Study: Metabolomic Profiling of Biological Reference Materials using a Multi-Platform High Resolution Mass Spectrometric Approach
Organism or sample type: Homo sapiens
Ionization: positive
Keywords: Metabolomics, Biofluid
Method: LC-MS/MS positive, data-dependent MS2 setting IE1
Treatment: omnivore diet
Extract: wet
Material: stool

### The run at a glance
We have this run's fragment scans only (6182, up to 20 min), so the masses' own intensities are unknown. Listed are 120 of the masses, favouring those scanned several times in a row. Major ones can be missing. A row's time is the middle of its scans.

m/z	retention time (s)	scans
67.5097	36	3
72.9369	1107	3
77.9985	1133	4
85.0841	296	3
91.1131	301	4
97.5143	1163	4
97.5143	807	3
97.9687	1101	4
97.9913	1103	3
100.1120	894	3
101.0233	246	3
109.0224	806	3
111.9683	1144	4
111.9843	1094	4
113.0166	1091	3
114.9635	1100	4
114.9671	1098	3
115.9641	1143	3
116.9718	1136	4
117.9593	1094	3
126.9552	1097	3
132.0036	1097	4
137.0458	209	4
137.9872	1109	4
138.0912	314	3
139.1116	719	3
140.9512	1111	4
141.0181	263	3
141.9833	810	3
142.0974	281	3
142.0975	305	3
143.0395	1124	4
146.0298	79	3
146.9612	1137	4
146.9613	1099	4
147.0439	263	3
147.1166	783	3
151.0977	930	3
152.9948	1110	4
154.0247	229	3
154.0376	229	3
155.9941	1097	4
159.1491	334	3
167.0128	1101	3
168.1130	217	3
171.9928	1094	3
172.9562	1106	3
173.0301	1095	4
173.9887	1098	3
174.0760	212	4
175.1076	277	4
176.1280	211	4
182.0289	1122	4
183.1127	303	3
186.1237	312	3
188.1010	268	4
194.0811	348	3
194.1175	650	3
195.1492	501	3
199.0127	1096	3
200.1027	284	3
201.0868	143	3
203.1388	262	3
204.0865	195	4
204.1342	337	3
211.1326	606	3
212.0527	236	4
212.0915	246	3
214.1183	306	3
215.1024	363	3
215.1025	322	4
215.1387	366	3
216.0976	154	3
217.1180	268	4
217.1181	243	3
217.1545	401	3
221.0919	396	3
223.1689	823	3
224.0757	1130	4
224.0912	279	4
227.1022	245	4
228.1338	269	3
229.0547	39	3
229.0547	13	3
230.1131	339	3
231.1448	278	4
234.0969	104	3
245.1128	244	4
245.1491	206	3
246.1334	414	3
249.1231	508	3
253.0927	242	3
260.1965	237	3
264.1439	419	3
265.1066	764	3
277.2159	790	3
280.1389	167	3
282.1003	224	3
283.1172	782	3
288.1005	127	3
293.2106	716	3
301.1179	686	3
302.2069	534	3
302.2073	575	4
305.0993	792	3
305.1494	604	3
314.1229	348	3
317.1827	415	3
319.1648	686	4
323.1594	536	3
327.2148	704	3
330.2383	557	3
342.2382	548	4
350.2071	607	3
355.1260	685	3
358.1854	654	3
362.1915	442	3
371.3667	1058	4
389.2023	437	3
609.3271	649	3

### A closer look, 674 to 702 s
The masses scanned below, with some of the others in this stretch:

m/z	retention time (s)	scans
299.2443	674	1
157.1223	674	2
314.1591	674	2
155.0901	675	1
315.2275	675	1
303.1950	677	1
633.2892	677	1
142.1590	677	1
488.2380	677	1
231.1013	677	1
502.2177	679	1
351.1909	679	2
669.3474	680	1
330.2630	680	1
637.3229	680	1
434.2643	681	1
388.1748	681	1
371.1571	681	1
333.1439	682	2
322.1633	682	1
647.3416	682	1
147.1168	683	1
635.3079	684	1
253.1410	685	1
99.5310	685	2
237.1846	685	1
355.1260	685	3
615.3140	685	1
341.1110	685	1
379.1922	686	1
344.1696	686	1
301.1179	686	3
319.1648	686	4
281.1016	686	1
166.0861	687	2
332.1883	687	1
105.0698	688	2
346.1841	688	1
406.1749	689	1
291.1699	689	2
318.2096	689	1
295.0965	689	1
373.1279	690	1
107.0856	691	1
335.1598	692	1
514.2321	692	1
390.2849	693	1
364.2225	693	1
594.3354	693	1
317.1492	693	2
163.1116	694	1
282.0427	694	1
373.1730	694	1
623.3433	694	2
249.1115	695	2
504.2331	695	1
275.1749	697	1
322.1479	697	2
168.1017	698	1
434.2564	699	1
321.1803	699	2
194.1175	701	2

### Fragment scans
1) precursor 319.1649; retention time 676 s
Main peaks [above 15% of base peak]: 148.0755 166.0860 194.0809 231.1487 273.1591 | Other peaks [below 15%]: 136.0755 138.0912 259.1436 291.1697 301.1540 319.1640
Composition C17H23N2O4+; not identified further. Confidence 1.00.
Assigned peaks:
319.1640: C17H23N2O4+ precursor
301.1540: C17H21N2O3+ loss of H2O
291.1697: C16H23N2O3+ loss of CO
273.1591: C16H21N2O2+ loss of CH2O2
259.1436: C15H19N2O2+ loss of C2H4O2
231.1487: C14H19N2O+ loss of C3H4O3
194.0809: C10H12NO3+
166.0860: C9H12NO2+
148.0755: C9H10NO+
138.0912: C8H12NO+
136.0755: C8H10NO+

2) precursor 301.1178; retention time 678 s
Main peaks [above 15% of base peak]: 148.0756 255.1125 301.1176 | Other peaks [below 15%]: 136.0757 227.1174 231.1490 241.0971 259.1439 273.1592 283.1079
Composition C16H17N2O4+; not identified further. Confidence 0.94.
Assigned peaks:
301.1176: C16H17N2O4+ precursor
283.1079: C16H15N2O3+ loss of H2O
255.1125: C15H15N2O2+ loss of CH2O2
241.0971: C14H13N2O2+ loss of C2H4O2
227.1174: C14H15N2O+ loss of C2H2O3
148.0756: C9H10NO+
136.0757: C8H10NO+

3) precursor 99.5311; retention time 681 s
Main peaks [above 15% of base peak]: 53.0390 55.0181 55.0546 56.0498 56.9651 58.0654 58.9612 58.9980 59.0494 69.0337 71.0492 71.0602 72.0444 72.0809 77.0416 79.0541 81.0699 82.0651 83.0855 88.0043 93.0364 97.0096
Formula: undetermined. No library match.

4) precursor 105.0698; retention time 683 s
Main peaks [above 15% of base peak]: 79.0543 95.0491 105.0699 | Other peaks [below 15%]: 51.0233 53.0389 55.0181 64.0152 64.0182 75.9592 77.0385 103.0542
Composition C8H9+; not identified further.

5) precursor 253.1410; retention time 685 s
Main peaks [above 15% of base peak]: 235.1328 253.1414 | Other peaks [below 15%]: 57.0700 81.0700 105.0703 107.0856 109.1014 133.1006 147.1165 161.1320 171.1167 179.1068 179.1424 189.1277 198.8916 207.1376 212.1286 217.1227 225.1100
Tentative composition C12H22NaO4+. This ion alone may not settle the call.

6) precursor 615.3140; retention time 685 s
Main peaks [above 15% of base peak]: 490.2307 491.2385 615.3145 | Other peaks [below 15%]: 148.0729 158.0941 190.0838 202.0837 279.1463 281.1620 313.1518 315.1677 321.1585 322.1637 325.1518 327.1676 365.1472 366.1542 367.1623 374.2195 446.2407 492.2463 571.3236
Tentatively Urobilinogen, CCC1=C(C)C(Cc2[nH]c(Cc3[nH]c(CC4NC(=O)C(C)=C4CC)c(C)c3CCC(=O)O)c(CCC(=O)O)c2C)NC1=O (C33H44N4O6, [M+Na]+). Confidence 0.61.
Assigned peaks:
615.3145: C33H44N4NaO6+ precursor
571.3236: C32H44N4NaO4+ loss of CO2
492.2463: C26H35N3NaO5+
490.2307: C26H33N3NaO5+
446.2407: C25H33N3NaO3+
374.2195: C22H29N3NaO+
365.1472: C19H22N2NaO4+
327.1676: C17H24N2NaO3+
325.1518: C17H22N2NaO3+
315.1677: C16H24N2NaO3+
313.1518: C16H22N2NaO3+
281.1620: C16H22N2NaO+
279.1463: C16H20N2NaO+
202.0837: C10H13NNaO2+
190.0838: C9H13NNaO2+
148.0729: C7H11NNaO+
Chance of each structure for C33H44N4O6 [M+Na]+:
0.61 Urobilinogen, CCC1=C(C)C(Cc2[nH]c(Cc3[nH]c(CC4NC(=O)C(C)=C4CC)c(C)c3CCC(=O)O)c(CCC(=O)O)c2C)NC1=O
0.04 CCC1=C(C)C(Cc2[nH]c(Cc3[nH]c(CC4NC(=O)C(CC)=C4C)c(C)c3CCC(=O)O)c(CCC(=O)O)c2C)NC1=O
0.35 none of these

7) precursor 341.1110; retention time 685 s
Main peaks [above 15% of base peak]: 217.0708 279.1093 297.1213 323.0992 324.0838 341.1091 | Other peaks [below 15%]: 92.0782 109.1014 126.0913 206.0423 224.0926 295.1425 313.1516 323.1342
Tentative composition C16H18N2NaO5+. This ion alone may not settle the call. Confidence 0.74.
Assigned peaks:
341.1091: C16H18N2NaO5+ precursor
324.0838: C16H15NNaO5+ loss of NH3
323.0992: C16H16N2NaO4+ loss of H2O
297.1213: C15H18N2NaO3+ loss of CO2
279.1093: C14H17NO5+•
224.0926: C11H14NO4+
217.0708: C10H12NNaO3+•
206.0423: C8H9NNaO4+
126.0913: C7H12NO+
109.1014: C8H13+

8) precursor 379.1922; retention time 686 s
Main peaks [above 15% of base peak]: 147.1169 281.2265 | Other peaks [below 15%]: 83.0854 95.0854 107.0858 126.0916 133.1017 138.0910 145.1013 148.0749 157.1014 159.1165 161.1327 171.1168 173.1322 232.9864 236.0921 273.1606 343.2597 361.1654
Tentative composition C21H31O4S+. Confidence 0.70.
Assigned peaks:
281.2265: C21H29+ loss of H2O4S
173.1322: C13H17+
171.1168: C13H15+
161.1327: C12H17+
159.1165: C12H15+
157.1014: C12H13+
147.1169: C11H15+
145.1013: C11H13+
133.1017: C10H13+
95.0854: C7H11+
83.0854: C6H11+

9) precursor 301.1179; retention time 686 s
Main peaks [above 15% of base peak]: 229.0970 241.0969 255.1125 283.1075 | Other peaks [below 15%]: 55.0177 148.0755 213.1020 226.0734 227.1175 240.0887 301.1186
Composition C16H17N2O4+; not identified further. Confidence 1.00.
Assigned peaks:
301.1186: C16H17N2O4+ precursor
283.1075: C16H15N2O3+ loss of H2O
255.1125: C15H15N2O2+ loss of CH2O2
241.0969: C14H13N2O2+ loss of C2H4O2
229.0970: C13H13N2O2+ loss of C3H4O2
226.0734: C13H10N2O2+•
148.0755: C9H10NO+

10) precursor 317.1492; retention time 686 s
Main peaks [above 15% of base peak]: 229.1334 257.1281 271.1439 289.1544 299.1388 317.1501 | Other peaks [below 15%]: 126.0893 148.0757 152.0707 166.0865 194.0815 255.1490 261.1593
C17H21N2O4+; most likely C17H20N2O4 as [M+H]+. No structure assigned. Confidence 0.85. Likely class: Tetrapyrroles and derivatives.
Assigned peaks:
317.1501: C17H21N2O4+ precursor
299.1388: C17H19N2O3+ loss of H2O
289.1544: C16H21N2O3+ loss of CO
271.1439: C16H19N2O2+ loss of CH2O2
257.1281: C15H17N2O2+ loss of C2H4O2
255.1490: C16H19N2O+ loss of CH2O3
229.1334: C14H17N2O+ loss of C3H4O3
194.0815: C10H12NO3+
166.0865: C9H12NO2+
152.0707: C8H10NO2+
148.0757: C9H10NO+
Chance of each structure for C17H20N2O4 [M+H]+:
0.11 CCC1=C(C)C(=O)NC1=Cc1[nH]c(C=O)c(CCC(=O)O)c1C (in silico)
0.05 CCC1=C(C)C(=Cc2[nH]c(C=O)c(CCC(=O)O)c2C)NC1=O (in silico)
0.84 none of these

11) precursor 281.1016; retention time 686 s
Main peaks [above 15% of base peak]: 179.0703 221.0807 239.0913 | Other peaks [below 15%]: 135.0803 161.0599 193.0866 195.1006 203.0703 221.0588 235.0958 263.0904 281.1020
C14H17O6+; most likely C14H16O6 as [M+H]+. No structure assigned. Confidence 0.85.
Assigned peaks:
281.1020: C14H17O6+ precursor
263.0904: C14H15O5+ loss of H2O
239.0913: C12H15O5+ loss of C2H2O
235.0958: C13H15O4+ loss of CH2O2
221.0807: C12H13O4+ loss of C2H4O2
203.0703: C12H11O3+ loss of C2H6O3
195.1006: C11H15O3+ loss of C3H2O3
179.0703: C10H11O3+
135.0803: C9H11O+

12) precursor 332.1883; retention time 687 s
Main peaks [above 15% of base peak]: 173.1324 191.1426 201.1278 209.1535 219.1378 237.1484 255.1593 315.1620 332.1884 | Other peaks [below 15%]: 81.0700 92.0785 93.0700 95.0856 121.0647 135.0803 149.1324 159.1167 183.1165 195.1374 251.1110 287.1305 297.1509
Composition C16H30NO4S+; not identified further. Confidence 0.90.
Assigned peaks:
332.1884: C16H30NO4S+ precursor
315.1620: C16H27O4S+ loss of NH3
297.1509: C16H25O3S+ loss of H2O + NH3
287.1305: C14H23O4S+ loss of C2H7N
255.1593: C14H23O4+ loss of C2H7NS
237.1484: C14H21O3+
219.1378: C14H19O2+
209.1535: C13H21O2+
201.1278: C14H17O+
195.1374: C12H19O2+
191.1426: C13H19O+
183.1165: C14H15+
173.1324: C13H17+
159.1167: C12H15+
149.1324: C11H17+
135.0803: C9H11O+
121.0647: C8H9O+
95.0856: C7H11+
93.0700: C7H9+
81.0700: C6H9+

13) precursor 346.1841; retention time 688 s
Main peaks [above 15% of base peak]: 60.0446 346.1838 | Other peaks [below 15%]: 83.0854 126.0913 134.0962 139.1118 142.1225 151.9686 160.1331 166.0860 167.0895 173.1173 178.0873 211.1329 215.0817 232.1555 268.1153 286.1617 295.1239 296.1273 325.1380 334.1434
Small ions: 173.1173 C9H17O3+, 160.1331 C8H18NO2+, 142.1225 C8H16NO+, 126.0913 C7H12NO+, 83.0854 C6H11+, 60.0446 C2H6NO+. Formula: undetermined. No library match.

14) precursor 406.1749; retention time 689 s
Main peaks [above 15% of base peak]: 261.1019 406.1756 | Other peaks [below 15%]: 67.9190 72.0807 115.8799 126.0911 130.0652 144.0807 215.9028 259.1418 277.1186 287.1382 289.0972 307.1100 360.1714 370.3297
C23H24N3O4+; most likely C23H23N3O4 as [M+H]+. No structure assigned. Confidence 0.84. Likely class: Carboxylic acids and derivatives.
Assigned peaks:
406.1756: C23H24N3O4+ precursor
360.1714: C22H22N3O2+ loss of CH2O2
289.0972: C18H13N2O2+
287.1382: C16H19N2O3+
277.1186: C14H17N2O4+
261.1019: C17H13N2O+
144.0807: C10H10N+
130.0652: C9H8N+
126.0911: C7H12NO+

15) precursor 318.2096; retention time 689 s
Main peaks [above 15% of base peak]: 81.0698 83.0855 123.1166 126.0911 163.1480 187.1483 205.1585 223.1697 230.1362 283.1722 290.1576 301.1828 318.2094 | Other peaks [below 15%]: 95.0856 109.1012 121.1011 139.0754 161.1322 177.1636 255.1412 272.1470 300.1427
Composition C16H32NO3S+; not identified further. Confidence 0.95.
Assigned peaks:
318.2094: C16H32NO3S+ precursor
301.1828: C16H29O3S+ loss of NH3
283.1722: C16H27O2S+ loss of H2O + NH3
255.1412: C14H23O2S+
223.1697: C14H23O2+
205.1585: C14H21O+
187.1483: C14H19+
177.1636: C13H21+
163.1480: C12H19+
161.1322: C12H17+
139.0754: C8H11O2+
123.1166: C9H15+
121.1011: C9H13+
109.1012: C8H13+
95.0856: C7H11+
83.0855: C6H11+
81.0698: C6H9+

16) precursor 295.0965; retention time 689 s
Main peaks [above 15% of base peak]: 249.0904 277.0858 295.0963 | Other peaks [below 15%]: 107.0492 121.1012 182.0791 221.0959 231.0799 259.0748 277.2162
Composition C18H15O4+; not identified further. Confidence 0.99.
Assigned peaks:
295.0963: C18H15O4+ precursor
277.0858: C18H13O3+ loss of H2O
259.0748: C18H11O2+ loss of 2 H2O
249.0904: C17H13O2+ loss of CH2O2
231.0799: C17H11O+ loss of CH2O2 + H2O
221.0959: C16H13O+ loss of C2H2O3
107.0492: C7H7O+

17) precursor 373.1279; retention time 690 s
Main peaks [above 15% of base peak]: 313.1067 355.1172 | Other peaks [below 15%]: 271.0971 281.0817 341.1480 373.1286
C20H21O7+; most likely C20H20O7 as [M+H]+. No structure assigned. Confidence 0.87.
Assigned peaks:
373.1286: C20H21O7+ precursor
355.1172: C20H19O6+ loss of H2O
313.1067: C18H17O5+ loss of C2H4O2
281.0817: C17H13O4+ loss of C3H8O3

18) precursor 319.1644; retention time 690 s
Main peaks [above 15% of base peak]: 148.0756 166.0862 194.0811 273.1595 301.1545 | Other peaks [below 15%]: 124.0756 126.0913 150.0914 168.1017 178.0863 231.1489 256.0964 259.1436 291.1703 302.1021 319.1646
C17H23N2O4+; most likely C17H22N2O4 as [M+H]+. No structure assigned. Confidence 0.94.
Assigned peaks:
319.1646: C17H23N2O4+ precursor
301.1545: C17H21N2O3+ loss of H2O
291.1703: C16H23N2O3+ loss of CO
273.1595: C16H21N2O2+ loss of CH2O2
259.1436: C15H19N2O2+ loss of C2H4O2
256.0964: C15H14NO3+
231.1489: C14H19N2O+ loss of C3H4O3
194.0811: C10H12NO3+
178.0863: C10H12NO2+
168.1017: C9H14NO2+
166.0862: C9H12NO2+
150.0914: C9H12NO+
148.0756: C9H10NO+
126.0913: C7H12NO+
124.0756: C7H10NO+

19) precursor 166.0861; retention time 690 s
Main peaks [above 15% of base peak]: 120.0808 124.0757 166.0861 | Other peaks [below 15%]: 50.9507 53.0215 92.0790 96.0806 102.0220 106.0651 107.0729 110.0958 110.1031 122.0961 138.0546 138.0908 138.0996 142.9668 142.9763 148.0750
Composition C9H12NO2+; not identified further. Confidence 1.00.
Assigned peaks:
166.0861: C9H12NO2+ precursor
148.0750: C9H10NO+ loss of H2O
138.0908: C8H12NO+ loss of CO
138.0546: C7H8NO2+ loss of C2H4
124.0757: C7H10NO+ loss of C2H2O
122.0961: C8H12N+ loss of CO2
120.0808: C8H10N+ loss of CH2O2
110.0958: C7H12N+ loss of C2O2
106.0651: C7H8N+ loss of C2H4O2
96.0806: C6H10N+ loss of C3H2O2

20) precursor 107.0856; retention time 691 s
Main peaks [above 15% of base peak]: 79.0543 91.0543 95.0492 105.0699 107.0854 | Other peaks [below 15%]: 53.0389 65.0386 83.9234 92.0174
Composition C8H11+; not identified further. Confidence 1.00.
Assigned peaks:
107.0854: C8H11+ precursor
91.0543: C7H7+ loss of CH4
79.0543: C6H7+ loss of C2H4
65.0386: C5H5+ loss of C3H6
53.0389: C4H5+ loss of C4H6

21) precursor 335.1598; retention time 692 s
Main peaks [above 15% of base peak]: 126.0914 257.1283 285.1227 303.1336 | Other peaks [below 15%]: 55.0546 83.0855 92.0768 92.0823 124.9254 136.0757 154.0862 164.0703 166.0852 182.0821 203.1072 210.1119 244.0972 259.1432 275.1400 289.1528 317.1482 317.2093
C17H23N2O5+; most likely C17H22N2O5 as [M+H]+. No structure assigned. Confidence 0.91.
Assigned peaks:
303.1336: C16H19N2O4+ loss of CH4O
285.1227: C16H17N2O3+
259.1432: C15H19N2O2+ loss of C2H4O3
257.1283: C15H17N2O2+ loss of C2H6O3
244.0972: C14H14NO3+ loss of C3H9NO2
210.1119: C11H16NO3+
182.0821: C9H12NO3+
164.0703: C9H10NO2+
154.0862: C8H12NO2+
136.0757: C8H10NO+
126.0914: C7H12NO+
83.0855: C6H11+

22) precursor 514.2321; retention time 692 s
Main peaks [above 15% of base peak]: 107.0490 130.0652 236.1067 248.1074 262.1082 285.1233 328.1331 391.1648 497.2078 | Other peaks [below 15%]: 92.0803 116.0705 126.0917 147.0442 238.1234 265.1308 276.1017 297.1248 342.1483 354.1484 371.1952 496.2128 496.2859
Composition C30H32N3O5+; not identified further. Confidence 0.94. Likely class: Carboxylic acids and derivatives.
Assigned peaks:
497.2078: C30H29N2O5+ loss of NH3
391.1648: C23H23N2O4+
371.1952: C21H27N2O4+
354.1484: C24H20NO2+
342.1483: C23H20NO2+
328.1331: C22H18NO2+
285.1233: C16H17N2O3+
276.1017: C18H14NO2+
262.1082: C14H16NO4+
248.1074: C17H14NO+
238.1234: C16H16NO+
236.1067: C16H14NO+
147.0442: C9H7O2+
130.0652: C9H8N+
126.0917: C7H12NO+
116.0705: C5H10NO2+
107.0490: C7H7O+

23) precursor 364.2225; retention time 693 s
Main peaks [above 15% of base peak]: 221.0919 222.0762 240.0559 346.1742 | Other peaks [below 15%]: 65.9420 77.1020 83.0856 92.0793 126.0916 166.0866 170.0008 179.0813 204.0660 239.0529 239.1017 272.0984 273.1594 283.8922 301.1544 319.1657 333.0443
Small ions: 166.0866 C9H12NO2+, 126.0916 C7H12NO+. Candidate ion formulas, none certain: C19H30N3O4+ 0.28. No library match.

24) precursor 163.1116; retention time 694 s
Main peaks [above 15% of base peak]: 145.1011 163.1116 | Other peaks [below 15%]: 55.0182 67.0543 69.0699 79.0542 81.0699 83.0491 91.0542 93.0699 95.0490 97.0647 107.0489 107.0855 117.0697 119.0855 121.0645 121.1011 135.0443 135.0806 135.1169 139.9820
Composition C11H15O+; not identified further. Confidence 1.00.
Assigned peaks:
163.1116: C11H15O+ precursor
145.1011: C11H13+ loss of H2O
135.1169: C10H15+ loss of CO
135.0806: C9H11O+ loss of C2H4
121.1011: C9H13+ loss of C2H2O
121.0645: C8H9O+ loss of C3H6
119.0855: C9H11+ loss of C2H4O
117.0697: C9H9+ loss of C2H6O
107.0855: C8H11+ loss of C3H4O
107.0489: C7H7O+ loss of C4H8
97.0647: C6H9O+ loss of C5H6
95.0490: C6H7O+ loss of C5H8
93.0699: C7H9+ loss of C4H6O
91.0542: C7H7+ loss of C4H8O
83.0491: C5H7O+ loss of C6H8
81.0699: C6H9+ loss of C5H6O
79.0542: C6H7+ loss of C5H8O
69.0699: C5H9+ loss of C6H6O
67.0543: C5H7+ loss of C6H8O
55.0182: C3H3O+

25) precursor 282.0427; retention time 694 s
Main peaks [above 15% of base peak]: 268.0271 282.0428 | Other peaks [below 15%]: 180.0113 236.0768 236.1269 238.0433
Candidate ion formulas, none certain: C12H12NO5S+ 0.53. If right, neutral C12H11NO5S, [M+H]+. Under C12H12NO5S+: peaks explained: 268.0271 C11H10NO5S+, 180.0113 C8H6NO2S+. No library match.

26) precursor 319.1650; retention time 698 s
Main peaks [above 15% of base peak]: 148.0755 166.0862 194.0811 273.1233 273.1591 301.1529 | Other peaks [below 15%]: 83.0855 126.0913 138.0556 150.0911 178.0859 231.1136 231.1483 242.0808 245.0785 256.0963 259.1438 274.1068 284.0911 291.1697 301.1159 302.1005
Composition C17H23N2O4+; not identified further. Confidence 0.99.
Assigned peaks:
291.1697: C16H23N2O3+ loss of CO
274.1068: C15H16NO4+ loss of C2H7N
273.1591: C16H21N2O2+ loss of CH2O2
273.1233: C15H17N2O3+ loss of C2H6O
259.1438: C15H19N2O2+ loss of C2H4O2
256.0963: C15H14NO3+
231.1483: C14H19N2O+ loss of C3H4O3
194.0811: C10H12NO3+
178.0859: C10H12NO2+
166.0862: C9H12NO2+
148.0755: C9H10NO+
126.0913: C7H12NO+

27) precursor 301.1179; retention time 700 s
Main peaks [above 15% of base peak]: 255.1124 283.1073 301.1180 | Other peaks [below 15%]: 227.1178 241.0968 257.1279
C16H17N2O4+; most likely C16H16N2O4 as [M+H]+. No structure assigned. Confidence 0.86.
Assigned peaks:
301.1180: C16H17N2O4+ precursor
283.1073: C16H15N2O3+ loss of H2O
255.1124: C15H15N2O2+ loss of CH2O2
241.0968: C14H13N2O2+ loss of C2H4O2
227.1178: C14H15N2O+ loss of C2H2O3
Chance of each structure for C16H16N2O4 [M+H]+:
0.05 C=CC1=C(C)C(=CC2=C(C)C(=CCC(=O)O)C(=O)N2)NC1=O (in silico)
0.05 C=CC1=C(C)C(=O)NC1=CC1=C(C)C(=CCC(=O)O)C(=O)N1 (in silico)
0.90 none of these

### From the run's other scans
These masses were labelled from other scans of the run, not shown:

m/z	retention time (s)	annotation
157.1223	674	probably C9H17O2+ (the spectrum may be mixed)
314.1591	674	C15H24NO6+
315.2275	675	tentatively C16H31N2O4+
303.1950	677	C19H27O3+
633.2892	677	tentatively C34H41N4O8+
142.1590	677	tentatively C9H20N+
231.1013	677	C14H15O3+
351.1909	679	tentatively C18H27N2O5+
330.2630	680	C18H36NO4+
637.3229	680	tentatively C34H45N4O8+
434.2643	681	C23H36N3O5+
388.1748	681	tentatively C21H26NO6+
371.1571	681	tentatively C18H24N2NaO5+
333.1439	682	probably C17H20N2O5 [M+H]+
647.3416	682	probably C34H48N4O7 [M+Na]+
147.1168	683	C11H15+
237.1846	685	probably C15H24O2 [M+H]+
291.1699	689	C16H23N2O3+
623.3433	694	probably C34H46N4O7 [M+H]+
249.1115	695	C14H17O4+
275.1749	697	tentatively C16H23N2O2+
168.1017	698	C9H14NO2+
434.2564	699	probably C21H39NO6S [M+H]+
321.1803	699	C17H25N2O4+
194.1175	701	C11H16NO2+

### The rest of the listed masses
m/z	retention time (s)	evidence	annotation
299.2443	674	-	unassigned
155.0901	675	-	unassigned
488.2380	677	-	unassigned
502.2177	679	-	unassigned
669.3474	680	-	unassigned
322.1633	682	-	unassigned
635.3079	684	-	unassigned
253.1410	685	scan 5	tentatively C12H22NaO4+
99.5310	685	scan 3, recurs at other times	unassigned (perhaps background, or a peak's tail)
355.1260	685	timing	probably [M+Na]+ of the molecule that gives 333.1439 (C17H20N2O5)
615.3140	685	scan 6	tentatively Urobilinogen, C33H44N4O6 [M+Na]+
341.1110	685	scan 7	tentatively C16H18N2NaO5+
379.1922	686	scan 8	tentatively C21H31O4S+
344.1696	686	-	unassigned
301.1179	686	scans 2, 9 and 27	probably C16H16N2O4 [M+H]+
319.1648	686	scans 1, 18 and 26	probably C17H22N2O4 [M+H]+
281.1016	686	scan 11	probably C14H16O6 [M+H]+
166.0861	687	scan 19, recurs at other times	C9H12NO2+ (perhaps background, or a peak's tail)
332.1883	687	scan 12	C16H30NO4S+
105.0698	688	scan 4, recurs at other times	probably C8H9+ (perhaps background, or a peak's tail)
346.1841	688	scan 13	unassigned
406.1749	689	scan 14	probably C23H23N3O4 [M+H]+
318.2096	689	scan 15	C16H32NO3S+
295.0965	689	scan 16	C18H15O4+
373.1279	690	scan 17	probably C20H20O7 [M+H]+
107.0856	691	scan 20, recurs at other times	C8H11+ (perhaps background, or a peak's tail)
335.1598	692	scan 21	probably C17H22N2O5 [M+H]+
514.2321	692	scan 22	C30H32N3O5+
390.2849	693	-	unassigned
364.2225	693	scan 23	unassigned
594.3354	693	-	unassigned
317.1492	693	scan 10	probably C17H20N2O4 [M+H]+
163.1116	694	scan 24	C11H15O+
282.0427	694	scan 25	unassigned
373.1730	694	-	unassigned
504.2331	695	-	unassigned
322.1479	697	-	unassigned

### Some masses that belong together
- At 682 s, 2 masses probably come from one molecule, C17H20N2O5: 333.1439 [M+H]+ and 355.1260 [M+Na]+.